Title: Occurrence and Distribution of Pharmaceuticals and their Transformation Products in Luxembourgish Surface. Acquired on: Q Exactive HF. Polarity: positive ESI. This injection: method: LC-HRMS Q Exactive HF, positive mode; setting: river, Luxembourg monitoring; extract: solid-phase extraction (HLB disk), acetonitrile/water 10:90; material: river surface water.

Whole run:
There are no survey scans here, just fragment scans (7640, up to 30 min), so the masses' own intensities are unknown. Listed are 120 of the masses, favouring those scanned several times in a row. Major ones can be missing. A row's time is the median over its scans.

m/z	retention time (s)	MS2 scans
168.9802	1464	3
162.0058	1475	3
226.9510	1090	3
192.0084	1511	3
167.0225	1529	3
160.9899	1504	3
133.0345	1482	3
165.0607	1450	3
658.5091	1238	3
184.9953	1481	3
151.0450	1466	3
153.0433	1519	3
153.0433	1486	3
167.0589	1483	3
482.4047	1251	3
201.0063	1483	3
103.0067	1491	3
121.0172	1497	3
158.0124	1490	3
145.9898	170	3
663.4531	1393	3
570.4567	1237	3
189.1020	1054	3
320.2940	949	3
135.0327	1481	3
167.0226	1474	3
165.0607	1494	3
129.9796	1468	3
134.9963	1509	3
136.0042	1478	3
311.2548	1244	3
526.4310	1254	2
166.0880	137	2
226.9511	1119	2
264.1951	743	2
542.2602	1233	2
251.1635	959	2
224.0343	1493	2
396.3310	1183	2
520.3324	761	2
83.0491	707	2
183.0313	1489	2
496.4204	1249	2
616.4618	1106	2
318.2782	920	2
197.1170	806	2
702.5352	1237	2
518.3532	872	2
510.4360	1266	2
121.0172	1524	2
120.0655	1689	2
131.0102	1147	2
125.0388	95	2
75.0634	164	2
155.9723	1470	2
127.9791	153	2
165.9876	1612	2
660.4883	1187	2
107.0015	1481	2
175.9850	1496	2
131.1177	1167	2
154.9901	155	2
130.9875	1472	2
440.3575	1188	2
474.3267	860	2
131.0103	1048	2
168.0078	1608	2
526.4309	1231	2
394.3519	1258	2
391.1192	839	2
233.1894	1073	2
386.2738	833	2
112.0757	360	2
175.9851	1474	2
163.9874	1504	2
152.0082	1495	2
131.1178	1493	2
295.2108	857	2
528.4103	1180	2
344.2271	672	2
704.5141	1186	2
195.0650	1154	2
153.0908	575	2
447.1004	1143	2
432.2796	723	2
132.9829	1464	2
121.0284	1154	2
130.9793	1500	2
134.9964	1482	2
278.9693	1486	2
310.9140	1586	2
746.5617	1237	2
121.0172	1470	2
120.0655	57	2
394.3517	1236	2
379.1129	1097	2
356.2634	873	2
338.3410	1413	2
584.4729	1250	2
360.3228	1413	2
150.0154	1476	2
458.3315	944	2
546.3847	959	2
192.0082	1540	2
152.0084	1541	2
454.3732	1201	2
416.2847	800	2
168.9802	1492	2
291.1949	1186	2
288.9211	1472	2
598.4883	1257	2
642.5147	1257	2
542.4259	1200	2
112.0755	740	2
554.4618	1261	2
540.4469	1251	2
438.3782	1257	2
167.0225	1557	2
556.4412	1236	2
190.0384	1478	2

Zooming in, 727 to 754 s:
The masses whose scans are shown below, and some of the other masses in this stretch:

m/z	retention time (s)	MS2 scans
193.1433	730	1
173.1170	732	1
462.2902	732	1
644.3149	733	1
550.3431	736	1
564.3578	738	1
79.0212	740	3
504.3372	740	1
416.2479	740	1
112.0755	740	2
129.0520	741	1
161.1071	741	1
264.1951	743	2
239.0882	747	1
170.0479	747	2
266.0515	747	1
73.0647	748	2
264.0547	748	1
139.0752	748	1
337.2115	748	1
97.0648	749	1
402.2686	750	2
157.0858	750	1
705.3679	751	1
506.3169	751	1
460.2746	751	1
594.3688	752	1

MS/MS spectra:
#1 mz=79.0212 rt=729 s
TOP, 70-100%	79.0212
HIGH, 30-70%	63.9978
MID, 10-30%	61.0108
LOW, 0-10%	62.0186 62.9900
Dimethyl sulfoxide, C[S+](C)[O-]; C2H6OS, [M+H]+. No standard was run.
Peak formulas, by exact mass: 61.0108 C2H5S+; 79.0212 C2H7OS+ (precursor)
Structure candidates for C2H6OS [M+H]+, most likely first: Dimethyl sulfoxide, C[S+](C)[O-] (90%); not listed (10%)

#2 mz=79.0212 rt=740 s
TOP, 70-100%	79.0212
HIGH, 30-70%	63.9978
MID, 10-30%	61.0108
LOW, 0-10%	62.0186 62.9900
Dimethyl sulfoxide, C[S+](C)[O-]; C2H6OS, [M+H]+. No standard was run.
Peak formulas, by exact mass: 61.0108 C2H5S+; 79.0212 C2H7OS+ (precursor)
Structure candidates for C2H6OS [M+H]+, most likely first: Dimethyl sulfoxide, C[S+](C)[O-] (90%); not listed (10%)

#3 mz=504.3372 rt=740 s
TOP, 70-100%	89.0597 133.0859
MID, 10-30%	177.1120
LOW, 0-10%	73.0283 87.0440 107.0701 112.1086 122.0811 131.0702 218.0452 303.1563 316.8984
Tentatively OCCOCCOCCOCCOCCCCOCCOCCOCCOCCOCCO or a related isomer (C22H46O11, [M+NH4]+). Likely class: Organooxygen compounds.
Peak formulas, by exact mass: 87.0440 C4H7O2+; 89.0597 C4H9O2+; 133.0859 C6H13O3+; 177.1120 C8H17O4+

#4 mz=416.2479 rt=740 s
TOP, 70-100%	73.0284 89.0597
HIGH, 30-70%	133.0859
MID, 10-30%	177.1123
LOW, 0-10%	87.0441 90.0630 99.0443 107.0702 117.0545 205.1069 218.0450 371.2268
Likely formula C17H34O10 ([M+NH4]+, ion C17H38NO10+). Likely class: Carboxylic acids and derivatives.
Peak formulas, by exact mass: 73.0284 C3H5O2+; 87.0441 C4H7O2+; 89.0597 C4H9O2+; 117.0545 C5H9O3+; 133.0859 C6H13O3+; 177.1123 C8H17O4+
Structure candidates for C17H34O10 [M+NH4]+, most likely first: O=COCCOCCOCCOCCOCCOCCOCCOCCO (in silico) (21%); not listed (79%)

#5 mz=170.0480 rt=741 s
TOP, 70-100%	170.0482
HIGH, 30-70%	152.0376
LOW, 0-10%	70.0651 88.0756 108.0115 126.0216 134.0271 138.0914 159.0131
Tentatively 2-(2-hydroxyethylamino)ethanesulfonic acid, O=S(=O)(O)CCNCCO (C4H11NO4S, [M+H]+). Likely class: Organic sulfonic acids and derivatives.
Peak formulas, by exact mass: 70.0651 C4H8N+; 108.0115 C2H6NO2S+; 134.0271 C4H8NO2S+; 152.0376 C4H10NO3S+; 170.0482 C4H12NO4S+ (precursor)
Structure candidates for C4H11NO4S [M+H]+, most likely first: 2-(2-hydroxyethylamino)ethanesulfonic acid, O=S(=O)(O)CCNCCO (58%); not listed (42%)

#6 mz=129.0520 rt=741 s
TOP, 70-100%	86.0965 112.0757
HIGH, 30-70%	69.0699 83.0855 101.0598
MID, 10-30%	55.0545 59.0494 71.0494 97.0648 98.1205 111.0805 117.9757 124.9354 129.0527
By mass alone: 59.0494 C3H7O+. No formula scored well. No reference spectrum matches.

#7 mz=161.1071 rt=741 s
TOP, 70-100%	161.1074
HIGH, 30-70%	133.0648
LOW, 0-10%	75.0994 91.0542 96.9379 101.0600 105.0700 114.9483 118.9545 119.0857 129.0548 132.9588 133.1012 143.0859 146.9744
Tentative composition C10H13N2+. This scan alone may not settle the call.

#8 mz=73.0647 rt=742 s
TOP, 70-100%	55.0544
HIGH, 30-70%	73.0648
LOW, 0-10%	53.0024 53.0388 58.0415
Likely formula C4H8O ([M+H]+, ion C4H9O+). Likely class: Organooxygen compounds.
Peak formulas, by exact mass: 55.0544 C4H7+; 73.0648 C4H9O+ (precursor)
Structure candidates for C4H8O [M+H]+, most likely first: Butanone, CCC(C)=O (47%); 2-methylpropanal, CC(C)C=O (11%); not listed (42%)

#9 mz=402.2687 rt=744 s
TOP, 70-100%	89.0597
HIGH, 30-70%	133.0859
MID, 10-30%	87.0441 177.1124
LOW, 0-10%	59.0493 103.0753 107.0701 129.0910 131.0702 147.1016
Likely formula C17H36O9 ([M+NH4]+, ion C17H40NO9+). Likely class: Organooxygen compounds.
Peak formulas, by exact mass: 59.0493 C3H7O+; 87.0441 C4H7O2+; 89.0597 C4H9O2+; 133.0859 C6H13O3+; 177.1124 C8H17O4+
Structure candidates for C17H36O9 [M+NH4]+, most likely first: COCCOCCOCCOCCOCCOCCOCCOCCO (23%); OCCOCCOCCOCCCOCCOCCOCCOCCO (in silico) (6%); OCCOCCOCCCOCCOCCOCCOCCOCCO (in silico) (3%); not listed (68%)

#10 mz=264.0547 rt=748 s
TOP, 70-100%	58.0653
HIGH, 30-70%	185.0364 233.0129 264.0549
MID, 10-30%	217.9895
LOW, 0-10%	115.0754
Losses from the precursor: CH5N to 233.0129. By mass alone: 58.0653 C3H8N+. Candidate ion formulas, none certain: C9H14NO6S+, score 0.31. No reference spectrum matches.

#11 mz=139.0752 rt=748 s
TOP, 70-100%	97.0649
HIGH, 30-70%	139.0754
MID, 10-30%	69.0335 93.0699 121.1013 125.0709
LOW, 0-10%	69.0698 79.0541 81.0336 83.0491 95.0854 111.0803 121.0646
The ion is C8H11O2+.
Peak formulas, by exact mass: 69.0335 C4H5O+; 79.0541 C6H7+; 81.0336 C5H5O+; 83.0491 C5H7O+; 93.0699 C7H9+; 95.0854 C7H11+; 97.0649 C6H9O+; 111.0803 C7H11O+; 121.0646 C8H9O+; 139.0754 C8H11O2+ (precursor)
Structure candidates for C8H10O2 [M+H]+, most likely first: 2-Acetyl-3,5-dimethylfuran, CC(=O)c1oc(C)cc1C (5%); 3-Acetyl-2,5-dimethylfuran, CC(=O)c1cc(C)oc1C (5%); 1-(4,5-dimethylfuran-2-yl)ethanone, CC(=O)c1cc(C)c(C)o1 (4%); [(E)-hex-2-en-4-ynyl] acetate, CC#CC=CCOC(C)=O (3%); not listed (83%)

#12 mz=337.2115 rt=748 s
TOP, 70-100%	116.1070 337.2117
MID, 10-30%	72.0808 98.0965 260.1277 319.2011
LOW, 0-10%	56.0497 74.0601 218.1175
Putatively Acebutolol (C18H28N2O4, [M+H]+): CCCC(=O)Nc1ccc(OCC(O)CNC(C)C)c(C(C)=O)c1. Belongs to Organic oxygen compounds > Organooxygen compounds.
Peak formulas, by exact mass: 56.0497 C3H6N+; 72.0808 C4H10N+ (piece *CNC(C)C); 74.0601 C3H8NO+; 98.0965 C6H12N+; 116.1070 C6H14NO+ (piece *CC(O)CNC(C)C); 218.1175 C13H16NO2+; 260.1277 C15H18NO3+; 319.2011 C18H27N2O3+; 337.2117 C18H29N2O4+ (precursor)

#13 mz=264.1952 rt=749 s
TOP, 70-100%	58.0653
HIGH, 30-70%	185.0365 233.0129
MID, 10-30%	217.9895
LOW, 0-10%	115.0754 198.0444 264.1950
Tentatively Tramadol, COc1cccc(C2(O)CCCCC2CN(C)C)c1 (C16H25NO2, [M+H]+).
Peak formulas, by exact mass: 58.0653 C3H8N+; 115.0754 C6H11O2+; 264.1950 C16H26NO2+ (precursor)
Structure candidates for C16H25NO2 [M+H]+, most likely first: Tramadol, COc1cccc(C2(O)CCCCC2CN(C)C)c1 (56%); Desvenlafaxine, CN(C)CC(c1ccc(O)cc1)C1(O)CCCCC1 (4%); CC1CCC(CN(C)C)C(O)(c2cccc(O)c2)C1 (4%); not listed (36%)

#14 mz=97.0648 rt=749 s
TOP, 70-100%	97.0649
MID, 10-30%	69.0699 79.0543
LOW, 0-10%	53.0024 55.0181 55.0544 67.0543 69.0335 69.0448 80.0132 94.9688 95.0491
Likely formula C6H8O ([M+H]+, ion C6H9O+). Likely class: Organooxygen compounds.
Peak formulas, by exact mass: 53.0024 C3HO+; 55.0181 C3H3O+; 55.0544 C4H7+; 67.0543 C5H7+; 69.0335 C4H5O+; 69.0699 C5H9+; 79.0543 C6H7+; 97.0649 C6H9O+ (precursor)
Structure candidates for C6H8O [M+H]+, most likely first: 2-cyclohexen-1-one, O=C1C=CCCC1 (13%); not listed (87%)

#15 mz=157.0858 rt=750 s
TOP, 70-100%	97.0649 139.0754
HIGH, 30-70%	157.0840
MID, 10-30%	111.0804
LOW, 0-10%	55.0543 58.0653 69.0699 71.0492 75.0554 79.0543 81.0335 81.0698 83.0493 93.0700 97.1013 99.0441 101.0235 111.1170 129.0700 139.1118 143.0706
The ion is C8H13O3+.
Peak formulas, by exact mass: 69.0699 C5H9+; 79.0543 C6H7+; 81.0335 C5H5O+; 93.0700 C7H9+; 97.0649 C6H9O+; 99.0441 C5H7O2+; 111.0804 C7H11O+; 139.0754 C8H11O2+

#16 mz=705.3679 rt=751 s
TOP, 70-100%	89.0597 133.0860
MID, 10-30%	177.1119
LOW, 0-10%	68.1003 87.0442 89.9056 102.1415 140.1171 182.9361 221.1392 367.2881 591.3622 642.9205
By mass alone: 89.0597 C4H9O2+, 87.0442 C4H7O2+. No formula scored well. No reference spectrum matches.

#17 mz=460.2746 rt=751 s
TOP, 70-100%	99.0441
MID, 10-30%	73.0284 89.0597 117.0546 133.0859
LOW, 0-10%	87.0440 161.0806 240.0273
Likely formula C19H38O11 ([M+NH4]+, ion C19H42NO11+).
Peak formulas, by exact mass: 73.0284 C3H5O2+; 87.0440 C4H7O2+; 89.0597 C4H9O2+; 99.0441 C5H7O2+; 117.0546 C5H9O3+; 133.0859 C6H13O3+; 161.0806 C7H13O4+

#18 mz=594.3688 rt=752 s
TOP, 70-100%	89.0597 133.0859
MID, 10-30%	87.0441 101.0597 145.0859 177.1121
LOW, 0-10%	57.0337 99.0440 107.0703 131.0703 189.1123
Likely formula C25H52O14 ([M+NH4]+, ion C25H56NO14+). Likely class: Glycerolipids.
Peak formulas, by exact mass: 87.0441 C4H7O2+; 89.0597 C4H9O2+; 101.0597 C5H9O2+; 133.0859 C6H13O3+; 145.0859 C7H13O3+; 177.1121 C8H17O4+
Structure candidates for C25H52O14 [M+NH4]+, most likely first: OCCOCCOCCOCCOCCOCCOCC(O)COCCOCCOCCOCCOCCO (in silico) (7%); OCCOCCOCCOCCOCCOCCOCCOCCOCCOCCOCCOCC(O)CO (in silico) (5%); COC(O)COCCOCCOCCOCCOCCOCCOCCOCCOCCOCCOCCO (4%); OCCOCCOCCOCCOCCOCCOCCOCC(O)COCCOCCOCCOCCO (in silico) (3%); not listed (81%)

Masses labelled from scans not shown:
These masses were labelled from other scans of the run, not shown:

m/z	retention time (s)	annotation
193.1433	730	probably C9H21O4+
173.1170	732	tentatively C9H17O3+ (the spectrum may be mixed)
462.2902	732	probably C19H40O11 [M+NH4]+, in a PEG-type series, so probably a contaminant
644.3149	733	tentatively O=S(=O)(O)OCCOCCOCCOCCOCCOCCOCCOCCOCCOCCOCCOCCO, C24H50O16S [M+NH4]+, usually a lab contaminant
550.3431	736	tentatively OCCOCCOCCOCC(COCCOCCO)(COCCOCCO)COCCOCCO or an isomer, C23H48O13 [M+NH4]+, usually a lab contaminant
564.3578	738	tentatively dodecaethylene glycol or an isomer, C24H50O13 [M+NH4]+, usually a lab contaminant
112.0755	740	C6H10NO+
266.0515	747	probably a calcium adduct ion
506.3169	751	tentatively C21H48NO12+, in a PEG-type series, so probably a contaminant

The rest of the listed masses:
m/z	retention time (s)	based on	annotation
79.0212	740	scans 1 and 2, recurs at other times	Dimethyl sulfoxide, C2H6OS [M+H]+, usually a lab contaminant (perhaps background, or a peak's tail)
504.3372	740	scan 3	tentatively OCCOCCOCCOCCOCCCCOCCOCCOCCOCCOCCO or an isomer, C22H46O11 [M+NH4]+, usually a lab contaminant
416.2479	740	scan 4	probably C17H34O10 [M+NH4]+, in a PEG-type series, so probably a contaminant
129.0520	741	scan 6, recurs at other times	no label (perhaps background, or a peak's tail)
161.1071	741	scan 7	tentatively C10H13N2+
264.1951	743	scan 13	tentatively Tramadol, C16H25NO2 [M+H]+
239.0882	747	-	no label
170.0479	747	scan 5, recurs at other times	tentatively 2-(2-hydroxyethylamino)ethanesulfonic acid, C4H11NO4S [M+H]+ (perhaps background, or a peak's tail)
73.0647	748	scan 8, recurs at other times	probably C4H8O [M+H]+ (perhaps background, or a peak's tail)
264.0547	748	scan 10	no label
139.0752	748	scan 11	C8H11O2+
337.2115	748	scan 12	putatively Acebutolol, C18H28N2O4 [M+H]+
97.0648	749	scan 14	probably C6H8O [M+H]+
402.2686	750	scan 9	probably C17H36O9 [M+NH4]+
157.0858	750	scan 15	C8H13O3+
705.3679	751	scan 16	no label
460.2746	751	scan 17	probably C19H38O11 [M+NH4]+, in a PEG-type series, so probably a contaminant
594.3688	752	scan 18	probably C25H52O14 [M+NH4]+, in a PEG-type series, so probably a contaminant